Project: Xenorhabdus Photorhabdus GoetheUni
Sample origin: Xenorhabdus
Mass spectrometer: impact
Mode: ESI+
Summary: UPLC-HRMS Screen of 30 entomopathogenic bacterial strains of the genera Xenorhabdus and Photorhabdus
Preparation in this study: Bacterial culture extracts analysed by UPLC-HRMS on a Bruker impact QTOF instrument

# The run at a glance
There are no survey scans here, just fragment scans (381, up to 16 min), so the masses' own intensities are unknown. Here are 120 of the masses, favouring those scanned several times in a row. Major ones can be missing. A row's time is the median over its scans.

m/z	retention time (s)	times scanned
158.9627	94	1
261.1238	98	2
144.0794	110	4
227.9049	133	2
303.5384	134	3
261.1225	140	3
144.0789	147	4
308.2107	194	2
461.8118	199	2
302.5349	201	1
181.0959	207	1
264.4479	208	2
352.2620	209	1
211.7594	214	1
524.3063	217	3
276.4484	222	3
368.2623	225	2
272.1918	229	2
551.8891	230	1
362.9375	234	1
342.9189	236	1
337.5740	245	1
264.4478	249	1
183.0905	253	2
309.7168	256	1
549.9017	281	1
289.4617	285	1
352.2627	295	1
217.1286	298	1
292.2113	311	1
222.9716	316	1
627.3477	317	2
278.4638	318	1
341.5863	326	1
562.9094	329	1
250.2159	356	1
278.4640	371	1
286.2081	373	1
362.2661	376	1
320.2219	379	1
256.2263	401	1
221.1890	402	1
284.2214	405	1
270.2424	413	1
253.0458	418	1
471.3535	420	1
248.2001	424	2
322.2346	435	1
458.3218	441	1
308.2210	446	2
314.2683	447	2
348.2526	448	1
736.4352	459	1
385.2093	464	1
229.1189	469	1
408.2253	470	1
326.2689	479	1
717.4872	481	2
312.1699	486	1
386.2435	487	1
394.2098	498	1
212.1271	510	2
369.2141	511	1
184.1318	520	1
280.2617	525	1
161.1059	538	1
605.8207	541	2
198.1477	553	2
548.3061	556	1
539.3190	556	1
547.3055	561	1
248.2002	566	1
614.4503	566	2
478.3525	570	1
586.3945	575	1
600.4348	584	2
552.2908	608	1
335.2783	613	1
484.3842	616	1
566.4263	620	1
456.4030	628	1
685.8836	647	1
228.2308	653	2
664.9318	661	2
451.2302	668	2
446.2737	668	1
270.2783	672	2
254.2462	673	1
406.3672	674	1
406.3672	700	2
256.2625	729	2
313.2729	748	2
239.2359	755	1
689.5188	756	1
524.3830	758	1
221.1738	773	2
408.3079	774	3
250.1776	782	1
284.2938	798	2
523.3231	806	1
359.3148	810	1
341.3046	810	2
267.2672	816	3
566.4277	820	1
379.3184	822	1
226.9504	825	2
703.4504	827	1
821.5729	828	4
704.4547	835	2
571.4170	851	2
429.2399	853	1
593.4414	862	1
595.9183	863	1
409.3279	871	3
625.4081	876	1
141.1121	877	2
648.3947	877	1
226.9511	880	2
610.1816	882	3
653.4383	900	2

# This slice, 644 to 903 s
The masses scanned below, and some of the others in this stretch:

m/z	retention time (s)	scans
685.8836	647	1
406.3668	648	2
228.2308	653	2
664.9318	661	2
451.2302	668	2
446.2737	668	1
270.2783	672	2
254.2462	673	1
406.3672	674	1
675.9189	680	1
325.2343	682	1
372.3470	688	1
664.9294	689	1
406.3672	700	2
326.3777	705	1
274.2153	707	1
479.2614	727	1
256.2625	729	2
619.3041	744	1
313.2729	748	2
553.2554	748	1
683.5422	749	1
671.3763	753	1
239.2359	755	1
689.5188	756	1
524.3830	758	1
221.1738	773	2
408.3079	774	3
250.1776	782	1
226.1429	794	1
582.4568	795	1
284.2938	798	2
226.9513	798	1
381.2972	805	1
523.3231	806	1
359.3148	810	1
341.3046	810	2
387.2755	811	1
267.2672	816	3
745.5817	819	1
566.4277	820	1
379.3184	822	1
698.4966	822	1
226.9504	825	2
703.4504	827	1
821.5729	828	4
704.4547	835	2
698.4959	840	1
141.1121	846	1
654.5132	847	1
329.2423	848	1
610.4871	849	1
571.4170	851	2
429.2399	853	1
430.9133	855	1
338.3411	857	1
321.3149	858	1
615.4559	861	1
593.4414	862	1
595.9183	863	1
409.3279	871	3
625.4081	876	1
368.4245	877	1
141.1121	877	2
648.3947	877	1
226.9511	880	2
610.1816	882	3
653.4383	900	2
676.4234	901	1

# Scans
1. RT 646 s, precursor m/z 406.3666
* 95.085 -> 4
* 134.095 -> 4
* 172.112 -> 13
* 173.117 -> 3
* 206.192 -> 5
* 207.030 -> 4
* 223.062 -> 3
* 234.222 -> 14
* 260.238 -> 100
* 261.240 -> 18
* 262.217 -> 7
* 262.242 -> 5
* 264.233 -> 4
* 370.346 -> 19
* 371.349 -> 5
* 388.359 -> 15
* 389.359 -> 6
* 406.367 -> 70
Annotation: Tentative composition C26H48NO2+. Confidence 0.72.
Assigned peaks:
- m/z 406.367 C26H48NO2+ (precursor)
- m/z 370.346 C26H44N+ loss of 2 H2O
- m/z 262.217 C17H28NO+
- m/z 260.238 C18H30N+
- m/z 172.112 C12H14N+
- m/z 134.095 C9H12N+

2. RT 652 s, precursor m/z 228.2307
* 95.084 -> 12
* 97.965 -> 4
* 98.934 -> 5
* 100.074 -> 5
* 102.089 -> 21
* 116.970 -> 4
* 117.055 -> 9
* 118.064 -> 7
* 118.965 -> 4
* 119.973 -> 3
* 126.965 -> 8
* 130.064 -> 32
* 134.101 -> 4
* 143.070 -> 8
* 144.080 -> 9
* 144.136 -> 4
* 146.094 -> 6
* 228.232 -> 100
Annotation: Tentative composition C14H30NO+. A better scan would help confirm this.

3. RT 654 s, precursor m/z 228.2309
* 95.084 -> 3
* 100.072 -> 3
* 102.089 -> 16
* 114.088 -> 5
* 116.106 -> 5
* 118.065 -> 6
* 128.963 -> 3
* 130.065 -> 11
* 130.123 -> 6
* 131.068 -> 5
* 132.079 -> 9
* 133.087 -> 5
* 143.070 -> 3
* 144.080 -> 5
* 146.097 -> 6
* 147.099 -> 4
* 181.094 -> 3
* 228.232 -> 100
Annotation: Tentative composition C14H30NO+. A better scan would help confirm this.

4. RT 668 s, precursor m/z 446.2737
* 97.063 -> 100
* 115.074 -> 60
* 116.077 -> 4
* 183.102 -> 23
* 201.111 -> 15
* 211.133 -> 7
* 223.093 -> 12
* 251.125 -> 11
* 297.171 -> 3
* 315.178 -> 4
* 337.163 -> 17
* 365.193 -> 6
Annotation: Ion formula C22H40NO8+; adduct and structure open. This ion alone may not settle the call. Confidence 0.94.
Assigned peaks:
- m/z 365.193 C20H29O6+
- m/z 315.178 C16H27O6+
- m/z 223.093 C12H15O4+
- m/z 211.133 C12H19O3+
- m/z 201.111 C10H17O4+
- m/z 115.074 C6H11O2+
- m/z 97.063 C6H9O+

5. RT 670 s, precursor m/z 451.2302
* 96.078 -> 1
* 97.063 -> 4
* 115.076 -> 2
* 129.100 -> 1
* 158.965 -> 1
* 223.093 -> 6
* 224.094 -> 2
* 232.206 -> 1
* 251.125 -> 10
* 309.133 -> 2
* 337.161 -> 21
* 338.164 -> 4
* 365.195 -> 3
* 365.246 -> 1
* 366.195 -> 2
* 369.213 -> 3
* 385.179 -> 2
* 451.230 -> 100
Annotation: C22H36NaO8+; most likely C22H36O8 as [M+Na]+. No structure assigned. Confidence 0.90.
Assigned peaks:
- m/z 451.230 C22H36NaO8+ (precursor)
- m/z 365.195 C20H29O6+
- m/z 309.133 C16H21O6+
- m/z 115.076 C6H11O2+

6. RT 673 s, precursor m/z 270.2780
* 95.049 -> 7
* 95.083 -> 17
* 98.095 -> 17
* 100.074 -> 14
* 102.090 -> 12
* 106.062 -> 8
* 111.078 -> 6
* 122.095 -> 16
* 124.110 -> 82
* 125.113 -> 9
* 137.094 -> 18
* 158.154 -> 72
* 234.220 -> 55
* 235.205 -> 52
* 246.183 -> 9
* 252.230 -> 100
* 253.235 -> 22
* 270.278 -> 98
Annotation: C17H36NO+; most likely C17H35NO as [M+H]+. No structure assigned.

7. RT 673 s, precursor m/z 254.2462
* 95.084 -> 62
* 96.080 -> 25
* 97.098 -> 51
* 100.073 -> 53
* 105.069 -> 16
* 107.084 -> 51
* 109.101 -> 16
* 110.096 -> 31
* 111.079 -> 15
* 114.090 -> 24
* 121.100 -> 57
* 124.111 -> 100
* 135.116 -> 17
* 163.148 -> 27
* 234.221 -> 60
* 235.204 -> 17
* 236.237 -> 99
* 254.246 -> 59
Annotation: Ion formula C16H32NO+; adduct and structure open. Confidence 0.91.
Assigned peaks:
- m/z 254.246 C16H32NO+ (precursor)
- m/z 236.237 C16H30N+ loss of H2O
- m/z 135.116 C10H15+
- m/z 124.111 C8H14N+
- m/z 121.100 C9H13+
- m/z 114.090 C6H12NO+
- m/z 111.079 C7H11O+
- m/z 110.096 C7H12N+
- m/z 109.101 C8H13+
- m/z 107.084 C8H11+
- m/z 105.069 C8H9+
- m/z 100.073 C5H10NO+
- m/z 96.080 C6H10N+
- m/z 95.084 C7H11+

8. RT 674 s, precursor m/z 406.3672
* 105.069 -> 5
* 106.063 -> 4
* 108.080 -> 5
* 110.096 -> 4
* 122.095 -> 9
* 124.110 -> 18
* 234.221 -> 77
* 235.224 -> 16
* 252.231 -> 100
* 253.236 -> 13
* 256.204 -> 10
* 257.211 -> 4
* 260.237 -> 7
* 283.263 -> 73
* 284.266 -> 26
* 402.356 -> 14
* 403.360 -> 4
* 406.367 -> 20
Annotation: Formula C26H47NO2 ([M+H]+), rings plus double bonds: 4. No structure assigned.
Assigned peaks:
- m/z 406.367 C26H48NO2+ (precursor)
- m/z 283.263 C18H35O2+
- m/z 260.237 C18H30N+
- m/z 252.231 C16H30NO+
- m/z 234.221 C16H28N+
- m/z 124.110 C8H14N+
- m/z 122.095 C8H12N+
- m/z 110.096 C7H12N+
- m/z 108.080 C7H10N+
- m/z 106.063 C7H8N+
- m/z 105.069 C8H9+

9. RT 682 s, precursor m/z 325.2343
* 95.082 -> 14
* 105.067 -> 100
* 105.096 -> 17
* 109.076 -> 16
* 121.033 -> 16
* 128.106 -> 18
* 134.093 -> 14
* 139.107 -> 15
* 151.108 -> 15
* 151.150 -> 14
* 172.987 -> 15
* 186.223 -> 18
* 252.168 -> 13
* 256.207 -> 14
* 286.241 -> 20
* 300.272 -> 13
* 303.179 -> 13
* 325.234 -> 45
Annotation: Tentative composition C17H34NaO4+. This ion alone may not settle the call. Some main peaks are unassigned, so the spectrum may be mixed.

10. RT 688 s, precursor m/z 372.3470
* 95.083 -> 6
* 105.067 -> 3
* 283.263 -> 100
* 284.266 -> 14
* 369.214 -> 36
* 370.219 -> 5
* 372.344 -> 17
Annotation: Tentative composition C22H46NO3+. A better scan would help confirm this. Confidence 0.71.
Assigned peaks:
- m/z 372.344 C22H46NO3+ (precursor)
- m/z 283.263 C18H35O2+ loss of C4H11NO
- m/z 95.083 C7H11+

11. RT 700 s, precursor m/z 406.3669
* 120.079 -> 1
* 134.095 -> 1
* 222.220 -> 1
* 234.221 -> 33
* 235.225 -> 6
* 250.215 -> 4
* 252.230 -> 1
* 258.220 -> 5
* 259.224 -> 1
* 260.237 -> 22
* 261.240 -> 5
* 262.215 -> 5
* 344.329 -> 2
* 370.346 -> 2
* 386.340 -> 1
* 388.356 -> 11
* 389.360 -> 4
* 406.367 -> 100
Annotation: Tentative composition C26H48NO2+. Confidence 0.63.
Assigned peaks:
- m/z 406.367 C26H48NO2+ (precursor)
- m/z 388.356 C26H46NO+ loss of H2O
- m/z 370.346 C26H44N+ loss of 2 H2O
- m/z 344.329 C24H42N+ loss of C2H6O2
- m/z 262.215 C17H28NO+
- m/z 260.237 C18H30N+
- m/z 250.215 C16H28NO+
- m/z 234.221 C16H28N+

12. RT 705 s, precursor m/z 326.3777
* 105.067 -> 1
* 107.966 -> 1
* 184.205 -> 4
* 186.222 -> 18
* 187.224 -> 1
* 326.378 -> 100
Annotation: Ion formula C22H48N+; adduct and structure open. Confidence 1.00. Likely class: Organonitrogen compounds.
Assigned peaks:
- m/z 326.378 C22H48N+ (precursor)
- m/z 186.222 C12H28N+
- m/z 184.205 C12H26N+

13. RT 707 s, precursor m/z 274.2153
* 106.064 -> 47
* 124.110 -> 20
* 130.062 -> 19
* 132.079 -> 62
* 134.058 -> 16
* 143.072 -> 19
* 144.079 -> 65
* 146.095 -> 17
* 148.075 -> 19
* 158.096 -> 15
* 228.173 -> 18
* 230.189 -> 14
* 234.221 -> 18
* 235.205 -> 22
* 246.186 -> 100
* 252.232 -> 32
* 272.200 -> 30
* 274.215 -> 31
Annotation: Tentative composition C18H28NO+. Confidence 0.77.
Assigned peaks:
- m/z 274.215 C18H28NO+ (precursor)
- m/z 246.186 C16H24NO+ loss of C2H4
- m/z 235.205 C16H27O+ loss of C2HN
- m/z 230.189 C16H24N+ loss of C2H4O
- m/z 228.173 C16H22N+ loss of C2H6O
- m/z 158.096 C11H12N+
- m/z 148.075 C9H10NO+
- m/z 146.095 C10H12N+
- m/z 144.079 C10H10N+
- m/z 134.058 C8H8NO+
- m/z 132.079 C9H10N+
- m/z 130.062 C9H8N+
- m/z 124.110 C8H14N+
- m/z 106.064 C7H8N+

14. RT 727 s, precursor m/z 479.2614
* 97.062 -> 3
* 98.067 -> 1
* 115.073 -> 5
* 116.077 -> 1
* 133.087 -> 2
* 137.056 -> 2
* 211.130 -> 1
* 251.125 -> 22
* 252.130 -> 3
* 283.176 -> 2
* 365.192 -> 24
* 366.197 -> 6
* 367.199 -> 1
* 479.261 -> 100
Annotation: Tentative composition C24H40NaO8+. This ion alone may not settle the call. Confidence 0.80.
Assigned peaks:
- m/z 479.261 C24H40NaO8+ (precursor)
- m/z 137.056 C6H10NaO2+
- m/z 115.073 C6H11O2+

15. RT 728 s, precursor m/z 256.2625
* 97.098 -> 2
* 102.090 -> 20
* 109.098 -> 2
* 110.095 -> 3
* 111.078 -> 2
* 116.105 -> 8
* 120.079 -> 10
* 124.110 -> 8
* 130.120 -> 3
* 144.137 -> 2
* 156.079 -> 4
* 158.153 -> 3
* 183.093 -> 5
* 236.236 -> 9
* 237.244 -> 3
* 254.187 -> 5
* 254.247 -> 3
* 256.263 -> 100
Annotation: C16H34NO+; most likely C16H33NO as [M+H]+. No structure assigned. Confidence 0.97.
Assigned peaks:
- m/z 256.263 C16H34NO+ (precursor)
- m/z 158.153 C9H20NO+ loss of C7H14
- m/z 144.137 C8H18NO+
- m/z 130.120 C7H16NO+
- m/z 124.110 C8H14N+
- m/z 116.105 C6H14NO+
- m/z 111.078 C7H11O+
- m/z 110.095 C7H12N+
- m/z 102.090 C5H12NO+

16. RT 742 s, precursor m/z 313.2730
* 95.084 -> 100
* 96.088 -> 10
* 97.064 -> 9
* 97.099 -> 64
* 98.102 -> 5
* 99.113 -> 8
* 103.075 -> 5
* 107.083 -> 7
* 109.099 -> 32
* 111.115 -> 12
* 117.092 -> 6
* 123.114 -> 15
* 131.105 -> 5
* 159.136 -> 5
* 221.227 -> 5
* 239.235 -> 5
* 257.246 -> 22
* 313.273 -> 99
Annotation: Probably MG 16:0, C19H38O4, as [M+H-H2O]+. Confidence 0.71.
Assigned peaks:
- m/z 313.273 C19H37O3+ (precursor)
- m/z 257.246 C16H33O2+ loss of C3H4O
- m/z 239.235 C16H31O+ loss of C3H6O2
- m/z 159.136 C9H19O2+
- m/z 131.105 C7H15O2+
- m/z 123.114 C9H15+
- m/z 117.092 C6H13O2+
- m/z 111.115 C8H15+
- m/z 109.099 C8H13+
- m/z 107.083 C8H11+
- m/z 103.075 C5H11O2+
- m/z 97.099 C7H13+
- m/z 97.064 C6H9O+
- m/z 95.084 C7H11+

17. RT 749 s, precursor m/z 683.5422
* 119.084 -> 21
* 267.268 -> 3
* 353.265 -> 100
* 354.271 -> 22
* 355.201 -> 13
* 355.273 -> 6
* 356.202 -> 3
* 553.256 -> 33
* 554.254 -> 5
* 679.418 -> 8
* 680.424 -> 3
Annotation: Elutes with scan 16, and the two masses fit one molecule, C19H38O4, as [M+H-H2O]+ there and [2M+Na]+ here. That would make the ion C38H76NaO8+.
Assigned peaks:
- m/z 119.084 C9H11+

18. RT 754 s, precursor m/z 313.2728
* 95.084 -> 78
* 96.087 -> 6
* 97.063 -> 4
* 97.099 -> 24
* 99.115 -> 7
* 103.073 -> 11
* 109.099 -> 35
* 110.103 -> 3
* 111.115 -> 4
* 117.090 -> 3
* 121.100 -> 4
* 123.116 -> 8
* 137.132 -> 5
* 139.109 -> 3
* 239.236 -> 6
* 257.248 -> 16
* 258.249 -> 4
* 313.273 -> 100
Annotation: Probably MG 16:0, C19H38O4, as [M+H-H2O]+. Confidence 0.73.
Assigned peaks:
- m/z 313.273 C19H37O3+ (precursor)
- m/z 257.248 C16H33O2+ loss of C3H4O
- m/z 239.236 C16H31O+ loss of C3H6O2
- m/z 139.109 C9H15O+
- m/z 137.132 C10H17+
- m/z 123.116 C9H15+
- m/z 121.100 C9H13+
- m/z 111.115 C8H15+
- m/z 109.099 C8H13+
- m/z 103.073 C5H11O2+
- m/z 99.115 C7H15+
- m/z 97.099 C7H13+
- m/z 97.063 C6H9O+
- m/z 95.084 C7H11+

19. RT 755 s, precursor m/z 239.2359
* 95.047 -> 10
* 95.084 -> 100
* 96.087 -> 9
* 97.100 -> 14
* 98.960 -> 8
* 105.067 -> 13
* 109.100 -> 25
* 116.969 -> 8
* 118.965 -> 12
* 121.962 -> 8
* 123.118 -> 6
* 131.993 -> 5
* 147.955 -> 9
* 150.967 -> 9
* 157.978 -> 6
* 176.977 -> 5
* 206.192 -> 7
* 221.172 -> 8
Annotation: C16H31O+; most likely C16H30O as [M+H]+. No structure assigned. Confidence 0.70.
Assigned peaks:
- m/z 109.100 C8H13+
- m/z 97.100 C7H13+
- m/z 95.084 C7H11+
Structure candidates for C16H30O [M+H]+, most likely first:
- Muscone, CC1CCCCCCCCCCCCC(=O)C1: 0.33
- none of these: 0.67

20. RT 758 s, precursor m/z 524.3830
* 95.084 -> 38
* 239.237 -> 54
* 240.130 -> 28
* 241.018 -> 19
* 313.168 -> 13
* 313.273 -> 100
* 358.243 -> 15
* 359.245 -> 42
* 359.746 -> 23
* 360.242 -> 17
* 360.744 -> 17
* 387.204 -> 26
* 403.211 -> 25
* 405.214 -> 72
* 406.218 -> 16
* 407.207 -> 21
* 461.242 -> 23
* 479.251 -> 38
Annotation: No formula scored well. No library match.

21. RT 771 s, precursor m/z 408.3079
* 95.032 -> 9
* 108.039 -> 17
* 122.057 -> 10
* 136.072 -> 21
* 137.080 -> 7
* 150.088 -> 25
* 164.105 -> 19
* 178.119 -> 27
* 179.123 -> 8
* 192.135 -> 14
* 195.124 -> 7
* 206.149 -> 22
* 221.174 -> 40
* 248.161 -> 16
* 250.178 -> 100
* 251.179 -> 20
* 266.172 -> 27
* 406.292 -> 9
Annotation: Tentative formulas, best first: C24H42NO4+ 0.70. Under C24H42NO4+: assigned product ions: 266.172 C15H24NO3+, 250.178 C15H24NO2+, 248.161 C15H22NO2+, 221.174 C11H25O4+, 192.135 C12H18NO+, 178.119 C11H16NO+, 164.105 C10H14NO+, 150.088 C9H12NO+, 137.080 C5H13O4+, 95.032 C2H7O4+. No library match.

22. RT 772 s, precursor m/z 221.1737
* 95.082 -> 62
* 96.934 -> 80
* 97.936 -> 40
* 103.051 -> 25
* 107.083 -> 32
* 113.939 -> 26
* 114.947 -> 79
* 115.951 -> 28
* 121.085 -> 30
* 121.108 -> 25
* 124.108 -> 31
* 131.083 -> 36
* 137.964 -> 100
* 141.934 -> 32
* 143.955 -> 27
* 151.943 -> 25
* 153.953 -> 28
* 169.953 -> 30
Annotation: Small ions: 121.085 C5H13O3+. No formula scored well. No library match.

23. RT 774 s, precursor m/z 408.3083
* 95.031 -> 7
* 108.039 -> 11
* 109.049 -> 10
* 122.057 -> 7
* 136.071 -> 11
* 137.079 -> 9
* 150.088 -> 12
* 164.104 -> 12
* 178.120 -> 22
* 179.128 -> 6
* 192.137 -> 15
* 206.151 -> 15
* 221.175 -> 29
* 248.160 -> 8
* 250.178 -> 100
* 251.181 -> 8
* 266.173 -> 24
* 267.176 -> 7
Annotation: Tentative formulas, best first: C24H42NO4+ 0.85. Under C24H42NO4+: fragments: 266.173 C15H24NO3+, 250.178 C15H24NO2+, 248.160 C15H22NO2+, 206.151 C13H20NO+, 192.137 C12H18NO+, 178.120 C11H16NO+, 164.104 C10H14NO+, 150.088 C9H12NO+, 137.079 C5H13O4+, 122.057 C7H8NO+, 109.049 C3H9O4+, 95.031 C2H7O4+. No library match.

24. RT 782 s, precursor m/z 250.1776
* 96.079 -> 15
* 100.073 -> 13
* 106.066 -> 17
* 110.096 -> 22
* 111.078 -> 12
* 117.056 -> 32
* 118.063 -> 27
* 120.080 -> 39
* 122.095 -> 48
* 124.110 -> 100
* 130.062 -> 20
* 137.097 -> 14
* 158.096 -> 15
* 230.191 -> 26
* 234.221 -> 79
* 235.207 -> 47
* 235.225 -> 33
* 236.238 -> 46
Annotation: No formula scored well. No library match.

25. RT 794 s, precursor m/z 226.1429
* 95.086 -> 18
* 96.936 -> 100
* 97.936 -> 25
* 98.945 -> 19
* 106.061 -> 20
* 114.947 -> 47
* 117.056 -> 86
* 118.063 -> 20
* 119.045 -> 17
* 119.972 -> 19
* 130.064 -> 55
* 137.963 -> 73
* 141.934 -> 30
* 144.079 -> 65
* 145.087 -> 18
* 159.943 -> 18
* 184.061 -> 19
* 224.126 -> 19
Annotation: Tentative composition C12H20NO3+. Some main peaks are unassigned, so the spectrum may be mixed.

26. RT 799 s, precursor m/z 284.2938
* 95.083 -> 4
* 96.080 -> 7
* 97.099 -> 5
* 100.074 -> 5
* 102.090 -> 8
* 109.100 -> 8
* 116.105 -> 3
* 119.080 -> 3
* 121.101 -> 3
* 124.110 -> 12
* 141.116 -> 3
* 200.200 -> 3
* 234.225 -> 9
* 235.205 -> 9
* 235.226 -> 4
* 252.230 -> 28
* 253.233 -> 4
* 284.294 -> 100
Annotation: Ion formula C18H38NO+; adduct and structure open. A better scan would help confirm this.

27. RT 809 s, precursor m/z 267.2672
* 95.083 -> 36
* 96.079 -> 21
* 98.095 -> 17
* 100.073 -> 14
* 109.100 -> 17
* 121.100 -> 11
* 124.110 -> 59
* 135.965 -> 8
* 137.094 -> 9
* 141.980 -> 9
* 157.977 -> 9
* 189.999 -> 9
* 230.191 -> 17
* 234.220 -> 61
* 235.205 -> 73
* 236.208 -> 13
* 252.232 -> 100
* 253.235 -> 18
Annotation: Tentative composition C18H35O+. A better scan would help confirm this. Some main peaks are unassigned, so the spectrum may be mixed.

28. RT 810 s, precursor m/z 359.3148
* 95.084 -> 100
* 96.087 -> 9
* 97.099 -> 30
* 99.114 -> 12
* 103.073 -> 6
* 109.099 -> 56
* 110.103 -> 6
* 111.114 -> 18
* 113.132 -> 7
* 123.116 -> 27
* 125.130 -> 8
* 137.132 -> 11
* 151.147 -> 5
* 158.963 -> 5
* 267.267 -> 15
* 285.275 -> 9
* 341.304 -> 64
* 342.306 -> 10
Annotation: Probably MG 18:0, C21H42O4, as [M+H]+. Confidence 0.90.
Assigned peaks:
- m/z 341.304 C21H41O3+ loss of H2O
- m/z 285.275 C18H37O2+ loss of C3H6O2
- m/z 267.267 C18H35O+ loss of C3H8O3
- m/z 151.147 C11H19+
- m/z 137.132 C10H17+
- m/z 125.130 C9H17+
- m/z 123.116 C9H15+
- m/z 113.132 C8H17+
- m/z 111.114 C8H15+
- m/z 109.099 C8H13+
- m/z 103.073 C5H11O2+
- m/z 99.114 C7H15+
- m/z 97.099 C7H13+
- m/z 95.084 C7H11+

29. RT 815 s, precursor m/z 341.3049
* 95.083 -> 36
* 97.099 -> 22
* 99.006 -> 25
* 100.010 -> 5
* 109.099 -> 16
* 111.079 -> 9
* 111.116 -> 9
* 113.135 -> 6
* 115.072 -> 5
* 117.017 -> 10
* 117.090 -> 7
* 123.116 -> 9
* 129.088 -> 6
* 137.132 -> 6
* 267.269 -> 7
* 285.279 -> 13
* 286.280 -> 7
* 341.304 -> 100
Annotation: Elutes with scan 28, and the two masses fit one molecule, C21H42O4, as [M+H]+ there and [M+H-H2O]+ here. Probably MG 18:0, C21H42O4, as [M+H-H2O]+. Confidence 0.75.
Assigned peaks:
- m/z 341.304 C21H41O3+ (precursor)
- m/z 285.279 C18H37O2+ loss of C3H4O
- m/z 137.132 C10H17+
- m/z 123.116 C9H15+
- m/z 117.090 C6H13O2+
- m/z 111.116 C8H15+
- m/z 111.079 C7H11O+
- m/z 109.099 C8H13+
- m/z 97.099 C7H13+
- m/z 95.083 C7H11+

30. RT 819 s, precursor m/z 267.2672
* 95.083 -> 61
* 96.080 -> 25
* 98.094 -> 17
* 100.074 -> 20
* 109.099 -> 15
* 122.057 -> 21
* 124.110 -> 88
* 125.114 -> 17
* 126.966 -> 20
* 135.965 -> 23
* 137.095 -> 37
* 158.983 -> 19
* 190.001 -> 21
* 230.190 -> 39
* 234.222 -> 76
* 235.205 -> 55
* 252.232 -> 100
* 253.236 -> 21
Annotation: No formula scored well. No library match.

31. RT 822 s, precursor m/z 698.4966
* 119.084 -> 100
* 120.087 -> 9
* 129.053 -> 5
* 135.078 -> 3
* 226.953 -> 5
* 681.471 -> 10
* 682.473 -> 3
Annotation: C42H68NO7+; most likely C42H64O7 as [M+NH4]+. No structure assigned. Confidence 0.71.
Assigned peaks:
- m/z 681.471 C42H65O7+ loss of NH3
- m/z 129.053 C6H9O3+
- m/z 119.084 C9H11+
Structure candidates for C42H64O7 [M+NH4]+, most likely first:
- CCCCCCCCCCCCCCCCCC(=O)OCC(O)C1OC(c2ccc(C)c(C)c2)OC2COC(c3ccc(C)c(C)c3)OC21: 0.33
- none of these: 0.67

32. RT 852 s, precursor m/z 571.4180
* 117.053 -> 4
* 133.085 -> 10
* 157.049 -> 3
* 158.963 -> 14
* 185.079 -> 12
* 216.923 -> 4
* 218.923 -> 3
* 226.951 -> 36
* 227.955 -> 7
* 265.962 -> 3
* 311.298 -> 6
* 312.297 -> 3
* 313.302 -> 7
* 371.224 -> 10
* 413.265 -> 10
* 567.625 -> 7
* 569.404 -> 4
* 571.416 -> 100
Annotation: Tentative composition C30H60NaO8+. A better scan would help confirm this.

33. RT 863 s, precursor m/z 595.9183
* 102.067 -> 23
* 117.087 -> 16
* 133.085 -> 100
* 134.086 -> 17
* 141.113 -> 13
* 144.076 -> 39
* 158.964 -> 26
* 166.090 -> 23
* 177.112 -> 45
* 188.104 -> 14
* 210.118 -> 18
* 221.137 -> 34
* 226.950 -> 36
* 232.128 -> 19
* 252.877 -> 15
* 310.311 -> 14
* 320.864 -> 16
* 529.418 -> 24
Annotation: No formula scored well. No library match.

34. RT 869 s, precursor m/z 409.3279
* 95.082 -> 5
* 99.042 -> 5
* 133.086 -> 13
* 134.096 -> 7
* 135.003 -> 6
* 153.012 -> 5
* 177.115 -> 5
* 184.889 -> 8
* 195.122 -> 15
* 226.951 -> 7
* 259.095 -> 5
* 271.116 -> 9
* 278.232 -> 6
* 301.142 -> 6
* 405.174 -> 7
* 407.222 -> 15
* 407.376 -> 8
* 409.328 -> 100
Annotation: Tentative composition C23H46NaO4+. This ion alone may not settle the call.

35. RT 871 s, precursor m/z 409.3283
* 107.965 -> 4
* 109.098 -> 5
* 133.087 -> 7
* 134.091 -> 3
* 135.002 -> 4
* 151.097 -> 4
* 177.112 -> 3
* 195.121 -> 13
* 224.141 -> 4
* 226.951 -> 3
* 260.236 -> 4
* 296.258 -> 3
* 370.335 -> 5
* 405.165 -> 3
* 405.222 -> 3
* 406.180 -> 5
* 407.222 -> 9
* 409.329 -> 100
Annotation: Tentative composition C23H46NaO4+. This ion alone may not settle the call.

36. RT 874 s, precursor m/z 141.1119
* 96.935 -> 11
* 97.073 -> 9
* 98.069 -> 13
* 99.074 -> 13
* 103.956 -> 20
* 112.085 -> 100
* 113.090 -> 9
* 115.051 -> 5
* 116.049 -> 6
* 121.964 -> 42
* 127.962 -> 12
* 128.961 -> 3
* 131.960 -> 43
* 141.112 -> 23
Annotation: Tentatively Methenamine, C1N2CN3CN1CN(C2)C3 or a related isomer (C6H12N4, [M+H]+). Some main peaks are unassigned, so the spectrum may be mixed.

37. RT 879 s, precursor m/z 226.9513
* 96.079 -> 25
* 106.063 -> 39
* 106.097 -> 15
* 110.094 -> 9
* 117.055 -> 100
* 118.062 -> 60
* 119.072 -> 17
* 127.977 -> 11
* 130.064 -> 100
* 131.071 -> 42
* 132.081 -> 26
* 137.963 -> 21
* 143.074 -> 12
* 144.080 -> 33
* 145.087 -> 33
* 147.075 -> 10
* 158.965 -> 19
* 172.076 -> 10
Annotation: No formula scored well. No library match.

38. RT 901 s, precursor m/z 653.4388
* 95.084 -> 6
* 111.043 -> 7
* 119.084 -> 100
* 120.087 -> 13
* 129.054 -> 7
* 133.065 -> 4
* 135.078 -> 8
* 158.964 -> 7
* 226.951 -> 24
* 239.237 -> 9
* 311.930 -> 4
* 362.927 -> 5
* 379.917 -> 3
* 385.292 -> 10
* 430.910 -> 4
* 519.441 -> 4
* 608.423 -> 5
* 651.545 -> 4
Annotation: Tentative composition C40H61O7+. This ion alone may not settle the call. Confidence 0.66.
Assigned peaks:
- m/z 385.292 C22H41O5+
- m/z 239.237 C16H31O+
- m/z 135.078 C9H11O+
- m/z 133.065 C9H9O+
- m/z 129.054 C6H9O3+
- m/z 119.084 C9H11+
- m/z 111.043 C6H7O2+
- m/z 95.084 C7H11+

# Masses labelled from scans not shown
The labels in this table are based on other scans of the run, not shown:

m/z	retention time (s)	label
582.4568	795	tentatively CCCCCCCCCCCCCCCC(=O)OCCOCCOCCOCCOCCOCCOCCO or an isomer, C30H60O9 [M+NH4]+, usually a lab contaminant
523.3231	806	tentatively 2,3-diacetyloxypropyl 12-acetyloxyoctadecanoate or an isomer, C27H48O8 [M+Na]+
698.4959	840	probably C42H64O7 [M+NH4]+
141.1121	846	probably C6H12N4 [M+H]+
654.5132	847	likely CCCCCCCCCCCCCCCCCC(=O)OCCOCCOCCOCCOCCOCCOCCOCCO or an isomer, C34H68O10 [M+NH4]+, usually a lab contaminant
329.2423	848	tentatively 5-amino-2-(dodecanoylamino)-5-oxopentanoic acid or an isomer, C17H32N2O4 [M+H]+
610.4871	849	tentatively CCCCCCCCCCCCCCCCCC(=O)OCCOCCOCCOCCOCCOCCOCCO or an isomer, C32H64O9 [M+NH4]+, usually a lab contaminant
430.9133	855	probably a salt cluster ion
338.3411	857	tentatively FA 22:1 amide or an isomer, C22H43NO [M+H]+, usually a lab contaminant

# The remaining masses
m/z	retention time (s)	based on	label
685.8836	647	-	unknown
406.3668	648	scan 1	tentatively C26H48NO2+
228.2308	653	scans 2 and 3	tentatively C14H30NO+
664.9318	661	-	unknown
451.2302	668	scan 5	probably C22H36O8 [M+Na]+
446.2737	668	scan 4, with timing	probably [M+NH4]+ of the molecule that gives 451.2302 (C22H36O8)
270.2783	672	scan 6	probably C17H35NO [M+H]+
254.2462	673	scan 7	C16H32NO+
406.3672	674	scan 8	probably C26H47NO2 [M+H]+
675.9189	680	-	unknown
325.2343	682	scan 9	tentatively C17H34NaO4+ (the spectrum may be mixed)
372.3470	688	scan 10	tentatively C22H46NO3+
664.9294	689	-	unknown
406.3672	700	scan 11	tentatively C26H48NO2+
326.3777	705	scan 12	C22H48N+
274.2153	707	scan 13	tentatively C18H28NO+
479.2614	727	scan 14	tentatively C24H40NaO8+
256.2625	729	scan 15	probably C16H33NO [M+H]+
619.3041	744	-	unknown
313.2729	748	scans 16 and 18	likely MG 16:0, C19H38O4 [M+H-H2O]+
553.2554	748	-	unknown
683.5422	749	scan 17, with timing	probably [2M+Na]+ of the molecule that gives 313.2729 (likely MG 16:0)
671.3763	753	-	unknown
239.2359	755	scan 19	probably C16H30O [M+H]+
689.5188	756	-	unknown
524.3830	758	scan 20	unknown
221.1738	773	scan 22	unknown
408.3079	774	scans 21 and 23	unknown
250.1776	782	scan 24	unknown
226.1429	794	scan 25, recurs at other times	tentatively C12H20NO3+ (the spectrum may be mixed) (perhaps background, or a peak's tail)
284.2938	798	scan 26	probably C18H38NO+
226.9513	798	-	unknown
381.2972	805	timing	probably [M+Na]+ of the molecule that gives 359.3148 (likely MG 18:0)
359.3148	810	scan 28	likely MG 18:0, C21H42O4 [M+H]+
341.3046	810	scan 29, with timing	probably [M+H-H2O]+ of the molecule that gives 359.3148 (likely MG 18:0)
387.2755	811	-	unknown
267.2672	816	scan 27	tentatively C18H35O+ (the spectrum may be mixed)
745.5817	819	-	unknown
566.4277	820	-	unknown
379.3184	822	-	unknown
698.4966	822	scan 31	probably C42H64O7 [M+NH4]+
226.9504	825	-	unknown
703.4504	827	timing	probably [M+Na]+ of the molecule that gives 698.4966 (C42H64O7)
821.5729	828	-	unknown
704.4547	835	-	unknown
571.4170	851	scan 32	tentatively C30H60NaO8+
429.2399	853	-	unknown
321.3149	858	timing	probably [M+H-NH3]+ of the molecule that gives 338.3411 (tentatively FA 22:1 amide or an isomer), usually a lab contaminant
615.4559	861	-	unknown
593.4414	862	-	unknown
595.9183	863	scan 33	unknown
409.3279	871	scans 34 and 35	tentatively C23H46NaO4+
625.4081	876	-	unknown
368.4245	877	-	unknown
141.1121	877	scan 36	tentatively Methenamine or an isomer, C6H12N4 [M+H]+ (the spectrum may be mixed), usually a lab contaminant
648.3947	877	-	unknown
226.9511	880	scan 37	unknown
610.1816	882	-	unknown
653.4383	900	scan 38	tentatively C40H61O7+
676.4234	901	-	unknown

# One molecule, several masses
- At 668 s, 2 masses probably come from one molecule, C22H36O8: 451.2302 [M+Na]+ and 446.2737 [M+NH4]+.
- At 748 s, 2 masses probably come from one molecule, likely MG 16:0 (C19H38O4): 313.2729 [M+H-H2O]+ and 683.5422 [2M+Na]+.
- At 810 s, 3 masses probably come from one molecule, likely MG 18:0 (C21H42O4): 359.3148 [M+H]+, 381.2972 [M+Na]+ and 341.3046 [M+H-H2O]+.
- At 822 s, 2 masses probably come from one molecule, C42H64O7: 698.4966 [M+NH4]+ and 703.4504 [M+Na]+.
- At 857 s, 2 masses probably come from one molecule, tentatively FA 22:1 amide or an isomer (C22H43NO), usually a lab contaminant: 338.3411 [M+H]+ and 321.3149 [M+H-NH3]+.